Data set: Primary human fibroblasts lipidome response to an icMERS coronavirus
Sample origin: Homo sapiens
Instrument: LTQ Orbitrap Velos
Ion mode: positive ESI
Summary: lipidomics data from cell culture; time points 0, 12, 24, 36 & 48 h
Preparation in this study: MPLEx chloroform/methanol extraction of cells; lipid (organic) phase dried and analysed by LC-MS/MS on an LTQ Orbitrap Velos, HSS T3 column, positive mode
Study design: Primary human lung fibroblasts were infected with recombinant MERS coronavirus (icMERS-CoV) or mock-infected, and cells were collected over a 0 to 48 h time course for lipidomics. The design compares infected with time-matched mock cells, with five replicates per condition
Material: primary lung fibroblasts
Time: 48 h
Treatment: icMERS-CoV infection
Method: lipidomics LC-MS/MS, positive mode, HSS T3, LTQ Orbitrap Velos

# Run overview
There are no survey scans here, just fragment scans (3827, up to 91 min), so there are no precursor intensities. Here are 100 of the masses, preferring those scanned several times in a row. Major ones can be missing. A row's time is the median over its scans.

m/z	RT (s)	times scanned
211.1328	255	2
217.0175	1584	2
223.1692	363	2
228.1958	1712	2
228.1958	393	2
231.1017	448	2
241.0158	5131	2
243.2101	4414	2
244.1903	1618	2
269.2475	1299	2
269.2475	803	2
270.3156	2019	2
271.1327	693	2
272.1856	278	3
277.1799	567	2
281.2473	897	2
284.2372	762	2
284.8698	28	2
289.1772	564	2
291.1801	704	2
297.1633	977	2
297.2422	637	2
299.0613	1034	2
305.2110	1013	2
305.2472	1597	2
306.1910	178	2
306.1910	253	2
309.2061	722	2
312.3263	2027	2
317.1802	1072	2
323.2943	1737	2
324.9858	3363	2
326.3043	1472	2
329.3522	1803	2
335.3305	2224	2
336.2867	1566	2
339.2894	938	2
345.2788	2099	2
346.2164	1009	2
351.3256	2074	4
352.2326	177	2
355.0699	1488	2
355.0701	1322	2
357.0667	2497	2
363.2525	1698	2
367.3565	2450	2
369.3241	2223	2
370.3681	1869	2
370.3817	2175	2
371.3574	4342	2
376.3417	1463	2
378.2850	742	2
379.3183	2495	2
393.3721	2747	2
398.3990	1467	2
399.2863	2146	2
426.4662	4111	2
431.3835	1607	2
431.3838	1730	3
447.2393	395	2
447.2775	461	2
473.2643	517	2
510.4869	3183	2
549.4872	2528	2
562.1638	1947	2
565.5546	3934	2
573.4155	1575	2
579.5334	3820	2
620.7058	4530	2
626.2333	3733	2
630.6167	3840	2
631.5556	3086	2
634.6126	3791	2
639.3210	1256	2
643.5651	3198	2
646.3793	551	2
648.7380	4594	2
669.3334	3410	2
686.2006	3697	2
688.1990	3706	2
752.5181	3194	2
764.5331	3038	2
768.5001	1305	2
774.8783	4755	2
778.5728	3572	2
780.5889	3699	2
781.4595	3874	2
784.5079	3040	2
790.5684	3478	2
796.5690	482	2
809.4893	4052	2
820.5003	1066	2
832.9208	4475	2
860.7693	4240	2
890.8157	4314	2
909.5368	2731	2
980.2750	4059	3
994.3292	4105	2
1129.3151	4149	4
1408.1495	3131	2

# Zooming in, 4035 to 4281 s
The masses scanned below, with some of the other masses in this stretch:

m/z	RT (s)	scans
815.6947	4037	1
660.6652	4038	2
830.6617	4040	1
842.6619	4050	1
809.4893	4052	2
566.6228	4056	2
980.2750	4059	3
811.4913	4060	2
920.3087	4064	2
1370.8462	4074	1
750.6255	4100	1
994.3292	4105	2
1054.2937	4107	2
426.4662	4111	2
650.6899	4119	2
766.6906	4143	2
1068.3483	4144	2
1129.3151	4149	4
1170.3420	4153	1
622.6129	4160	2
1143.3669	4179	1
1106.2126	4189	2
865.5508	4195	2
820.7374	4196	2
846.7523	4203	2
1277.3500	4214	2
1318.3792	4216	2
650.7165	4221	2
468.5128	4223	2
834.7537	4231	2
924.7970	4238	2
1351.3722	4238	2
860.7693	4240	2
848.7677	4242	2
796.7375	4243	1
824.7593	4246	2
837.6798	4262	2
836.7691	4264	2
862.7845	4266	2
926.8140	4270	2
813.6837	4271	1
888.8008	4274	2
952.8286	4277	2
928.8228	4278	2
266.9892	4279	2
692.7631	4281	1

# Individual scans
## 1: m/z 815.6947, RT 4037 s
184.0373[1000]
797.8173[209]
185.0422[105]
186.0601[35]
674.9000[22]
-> Best ion formula, uncertain: C47H96N2O6P+. This ion alone may not settle the call.
Fragment ions:
- 184.0373 = C4H11NO5P+

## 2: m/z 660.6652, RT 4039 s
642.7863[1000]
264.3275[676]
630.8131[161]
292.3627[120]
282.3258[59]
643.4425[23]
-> Composition C44H86NO2+; not identified further. This scan alone may not settle the call. Much of the strong signal is not assigned to this ion.

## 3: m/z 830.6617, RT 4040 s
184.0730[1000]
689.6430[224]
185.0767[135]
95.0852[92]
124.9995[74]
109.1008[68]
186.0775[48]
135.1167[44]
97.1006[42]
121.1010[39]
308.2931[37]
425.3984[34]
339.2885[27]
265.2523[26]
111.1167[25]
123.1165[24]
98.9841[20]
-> Composition C47H93NO8P+; not identified further.
Fragment ions:
- 689.6430 = C45H85O4+
- 184.0730 = C5H15NO4P+
- 135.1167 = C10H15+
- 124.9995 = C2H6O4P+
- 109.1008 = C8H13+
- 97.1006 = C7H13+
- 95.0852 = C7H11+

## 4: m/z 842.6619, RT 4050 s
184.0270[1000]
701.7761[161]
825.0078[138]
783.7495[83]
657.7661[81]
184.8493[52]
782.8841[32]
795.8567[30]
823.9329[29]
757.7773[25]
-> Best ion formula, uncertain: C48H93NO8P+.

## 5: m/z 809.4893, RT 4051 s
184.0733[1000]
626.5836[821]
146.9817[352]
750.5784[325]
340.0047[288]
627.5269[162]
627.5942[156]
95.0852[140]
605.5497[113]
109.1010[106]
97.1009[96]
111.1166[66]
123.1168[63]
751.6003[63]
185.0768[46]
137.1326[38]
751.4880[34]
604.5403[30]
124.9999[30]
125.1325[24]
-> By mass alone: 123.1168 C9H15+, 111.1166 C8H15+, 109.1010 C8H13+, 97.1009 C7H13+, 95.0852 C7H11+.

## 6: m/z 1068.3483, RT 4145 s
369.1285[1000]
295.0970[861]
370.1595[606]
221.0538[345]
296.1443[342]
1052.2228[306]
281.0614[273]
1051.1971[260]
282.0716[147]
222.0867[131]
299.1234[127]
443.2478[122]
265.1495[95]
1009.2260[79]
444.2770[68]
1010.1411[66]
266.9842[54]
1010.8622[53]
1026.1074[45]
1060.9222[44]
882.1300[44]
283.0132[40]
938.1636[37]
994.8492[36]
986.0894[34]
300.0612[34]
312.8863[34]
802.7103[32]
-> Likely siloxane background ion. This scan alone may not settle the call.

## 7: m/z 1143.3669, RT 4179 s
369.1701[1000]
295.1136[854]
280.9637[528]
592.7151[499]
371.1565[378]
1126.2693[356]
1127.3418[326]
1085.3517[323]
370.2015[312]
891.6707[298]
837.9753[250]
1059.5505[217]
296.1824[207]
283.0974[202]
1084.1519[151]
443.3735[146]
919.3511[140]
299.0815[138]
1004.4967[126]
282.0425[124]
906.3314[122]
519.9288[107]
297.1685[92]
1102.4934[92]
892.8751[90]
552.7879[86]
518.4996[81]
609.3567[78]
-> Likely siloxane background ion. This scan alone may not settle the call.

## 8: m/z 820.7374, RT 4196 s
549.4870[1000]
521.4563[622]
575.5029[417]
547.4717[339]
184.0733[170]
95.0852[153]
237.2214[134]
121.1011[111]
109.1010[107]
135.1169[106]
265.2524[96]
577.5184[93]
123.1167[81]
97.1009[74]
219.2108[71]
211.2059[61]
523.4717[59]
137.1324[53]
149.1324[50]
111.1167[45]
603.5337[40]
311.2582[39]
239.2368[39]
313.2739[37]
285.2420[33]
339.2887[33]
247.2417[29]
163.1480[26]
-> Level 3: TG 48:2 | C51H94O6 | [M+NH4]+. Only the total of carbons and double bonds is known.
Fragment ions:
- 603.5337 = C39H71O4+
- 577.5184 = C37H69O4+
- 575.5029 = C37H67O4+
- 549.4870 = C35H65O4+
- 547.4717 = C35H63O4+
- 523.4717 = C33H63O4+
- 521.4563 = C33H61O4+
- 265.2524 = C18H33O+
- 237.2214 = C16H29O+
- 219.2108 = C16H27+
- 211.2059 = C14H27O+
- 149.1324 = C11H17+
- 137.1324 = C10H17+
- 135.1169 = C10H15+
- 123.1167 = C9H15+
- 121.1011 = C9H13+
- 111.1167 = C8H15+
- 109.1010 = C8H13+
- 97.1009 = C7H13+
- 95.0852 = C7H11+

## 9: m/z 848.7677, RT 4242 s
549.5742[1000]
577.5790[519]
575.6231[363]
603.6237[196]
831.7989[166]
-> Best ion formula, uncertain: C53H102NO6+.

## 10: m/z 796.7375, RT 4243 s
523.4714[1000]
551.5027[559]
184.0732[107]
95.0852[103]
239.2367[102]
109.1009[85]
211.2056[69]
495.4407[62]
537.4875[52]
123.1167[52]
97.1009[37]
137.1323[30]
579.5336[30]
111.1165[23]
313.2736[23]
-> Level 3: TG 46:0 | C49H94O6 | [M+NH4]+.
Fragment ions:
- 551.5027 = C35H67O4+
- 537.4875 = C34H65O4+
- 523.4714 = C33H63O4+
- 495.4407 = C31H59O4+
- 239.2367 = C16H31O+
- 211.2056 = C14H27O+
- 123.1167 = C9H15+
- 109.1009 = C8H13+
- 95.0852 = C7H11+

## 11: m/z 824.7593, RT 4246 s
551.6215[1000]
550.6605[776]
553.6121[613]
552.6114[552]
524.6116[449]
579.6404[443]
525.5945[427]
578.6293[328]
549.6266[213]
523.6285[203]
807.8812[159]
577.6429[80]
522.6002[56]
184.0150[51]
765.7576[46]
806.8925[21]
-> Best ion formula, uncertain: C51H100NO6+. The selected precursor is its M+2 isotope peak.

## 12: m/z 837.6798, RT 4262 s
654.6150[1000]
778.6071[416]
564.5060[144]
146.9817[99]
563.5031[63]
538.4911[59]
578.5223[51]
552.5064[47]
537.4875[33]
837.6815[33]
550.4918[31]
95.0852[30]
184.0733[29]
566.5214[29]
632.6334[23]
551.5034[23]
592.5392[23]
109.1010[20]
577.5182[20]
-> Likely the lipid SM 42:1;O2 (C47H95N2O6P, [M+Na]+).
Fragment ions:
- 837.6815 = C47H95N2NaO6P+ precursor
- 778.6071 = C44H86NNaO6P+
- 146.9817 = C2H5NaO4P+

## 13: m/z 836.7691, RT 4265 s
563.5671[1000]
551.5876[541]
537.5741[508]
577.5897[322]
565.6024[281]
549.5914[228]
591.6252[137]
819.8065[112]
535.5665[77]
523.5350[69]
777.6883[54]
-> Composition C52H102NO6+; not identified further. This scan alone may not settle the call.

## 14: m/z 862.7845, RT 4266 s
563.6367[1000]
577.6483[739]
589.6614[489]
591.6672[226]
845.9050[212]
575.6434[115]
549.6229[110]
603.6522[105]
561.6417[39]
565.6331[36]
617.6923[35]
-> Best ion formula, uncertain: C54H104NO6+. This scan alone may not settle the call.
Fragment ions:
- 589.6614 = C42H85+

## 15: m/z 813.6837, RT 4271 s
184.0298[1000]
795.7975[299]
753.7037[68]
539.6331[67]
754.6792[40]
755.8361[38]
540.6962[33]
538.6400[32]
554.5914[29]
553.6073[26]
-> Best ion formula, uncertain: C47H94N2O6P+.

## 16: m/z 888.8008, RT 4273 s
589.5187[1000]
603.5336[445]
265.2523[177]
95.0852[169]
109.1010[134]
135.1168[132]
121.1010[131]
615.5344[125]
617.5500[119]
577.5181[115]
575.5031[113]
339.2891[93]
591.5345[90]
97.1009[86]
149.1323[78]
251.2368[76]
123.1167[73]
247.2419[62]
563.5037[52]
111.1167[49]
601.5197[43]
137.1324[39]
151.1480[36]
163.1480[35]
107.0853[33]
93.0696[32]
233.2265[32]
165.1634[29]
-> [M+NH4]+ of TG 53:3, C56H102O6 (rule-based lipid annotation).
Fragment ions:
- 617.5500 = C40H73O4+
- 615.5344 = C40H71O4+
- 603.5336 = C39H71O4+
- 601.5197 = C39H69O4+
- 591.5345 = C38H71O4+
- 589.5187 = C38H69O4+
- 577.5181 = C37H69O4+
- 575.5031 = C37H67O4+
- 563.5037 = C36H67O4+
- 339.2891 = C21H39O3+
- 265.2523 = C18H33O+
- 251.2368 = C17H31O+
- 247.2419 = C18H31+
- 149.1323 = C11H17+
- 135.1168 = C10H15+
- 123.1167 = C9H15+
- 121.1010 = C9H13+
- 111.1167 = C8H15+
- 109.1010 = C8H13+
- 97.1009 = C7H13+
- 95.0852 = C7H11+

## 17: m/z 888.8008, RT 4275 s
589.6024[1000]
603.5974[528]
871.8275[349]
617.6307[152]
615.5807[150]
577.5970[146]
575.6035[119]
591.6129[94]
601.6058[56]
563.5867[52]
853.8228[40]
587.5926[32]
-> Composition C56H106NO6+; not identified further. This scan alone may not settle the call.

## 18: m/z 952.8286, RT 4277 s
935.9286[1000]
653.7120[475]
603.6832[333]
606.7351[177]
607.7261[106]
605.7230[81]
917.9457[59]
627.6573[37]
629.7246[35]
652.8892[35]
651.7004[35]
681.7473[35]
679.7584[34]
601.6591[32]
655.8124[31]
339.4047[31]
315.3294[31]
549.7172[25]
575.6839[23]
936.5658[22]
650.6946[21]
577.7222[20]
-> Best ion formula, uncertain: C61H110NO6+. This scan alone may not settle the call.

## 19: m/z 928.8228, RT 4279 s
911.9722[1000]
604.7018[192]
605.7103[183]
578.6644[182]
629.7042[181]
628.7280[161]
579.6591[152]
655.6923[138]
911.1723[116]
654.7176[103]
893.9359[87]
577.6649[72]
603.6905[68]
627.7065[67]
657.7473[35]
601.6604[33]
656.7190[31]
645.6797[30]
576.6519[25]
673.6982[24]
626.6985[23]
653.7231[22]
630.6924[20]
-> Best ion formula, uncertain: C59H108NO6+. The selected precursor is its M+2 isotope peak.

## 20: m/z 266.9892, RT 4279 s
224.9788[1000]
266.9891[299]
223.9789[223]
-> Likely inorganic or metal-containing ion.

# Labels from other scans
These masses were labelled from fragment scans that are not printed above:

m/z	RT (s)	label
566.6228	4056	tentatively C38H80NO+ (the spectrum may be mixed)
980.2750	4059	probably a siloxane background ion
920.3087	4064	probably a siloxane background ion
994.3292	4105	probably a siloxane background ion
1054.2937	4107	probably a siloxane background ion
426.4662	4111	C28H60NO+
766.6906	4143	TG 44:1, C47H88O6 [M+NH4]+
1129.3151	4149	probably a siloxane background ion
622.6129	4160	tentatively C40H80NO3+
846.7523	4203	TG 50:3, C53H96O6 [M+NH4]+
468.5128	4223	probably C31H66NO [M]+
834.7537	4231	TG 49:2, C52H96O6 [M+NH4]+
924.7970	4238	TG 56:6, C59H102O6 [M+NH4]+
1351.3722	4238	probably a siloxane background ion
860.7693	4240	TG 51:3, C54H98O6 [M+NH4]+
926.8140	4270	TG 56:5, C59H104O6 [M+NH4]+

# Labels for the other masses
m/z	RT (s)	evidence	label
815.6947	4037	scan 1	tentatively C47H96N2O6P+
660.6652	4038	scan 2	probably C44H86NO2+ (the spectrum may be mixed)
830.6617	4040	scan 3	C47H93NO8P+
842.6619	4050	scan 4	tentatively C48H93NO8P+
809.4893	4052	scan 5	unknown
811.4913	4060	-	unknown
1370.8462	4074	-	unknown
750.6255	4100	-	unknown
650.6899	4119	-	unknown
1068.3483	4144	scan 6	probably a siloxane background ion
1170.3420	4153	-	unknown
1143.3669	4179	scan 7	probably a siloxane background ion
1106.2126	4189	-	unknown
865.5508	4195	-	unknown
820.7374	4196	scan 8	TG 48:2, C51H94O6 [M+NH4]+
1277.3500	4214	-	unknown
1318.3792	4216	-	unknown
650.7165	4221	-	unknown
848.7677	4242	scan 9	tentatively C53H102NO6+
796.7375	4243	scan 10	TG 46:0, C49H94O6 [M+NH4]+
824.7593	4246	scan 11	perhaps an isotope peak of C51H100NO6+
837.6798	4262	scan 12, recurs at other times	likely SM 42:1;O2, C47H95N2O6P [M+Na]+ (perhaps background, or a peak's tail)
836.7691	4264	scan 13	probably C52H102NO6+
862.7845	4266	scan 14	tentatively C54H104NO6+
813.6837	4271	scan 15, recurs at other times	tentatively C47H94N2O6P+ (perhaps background, or a peak's tail)
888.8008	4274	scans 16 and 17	TG 53:3, C56H102O6 [M+NH4]+
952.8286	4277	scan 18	tentatively C61H110NO6+
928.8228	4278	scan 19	perhaps an isotope peak of C59H108NO6+
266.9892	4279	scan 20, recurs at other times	probably an inorganic or metal-containing ion (perhaps background, or a peak's tail)
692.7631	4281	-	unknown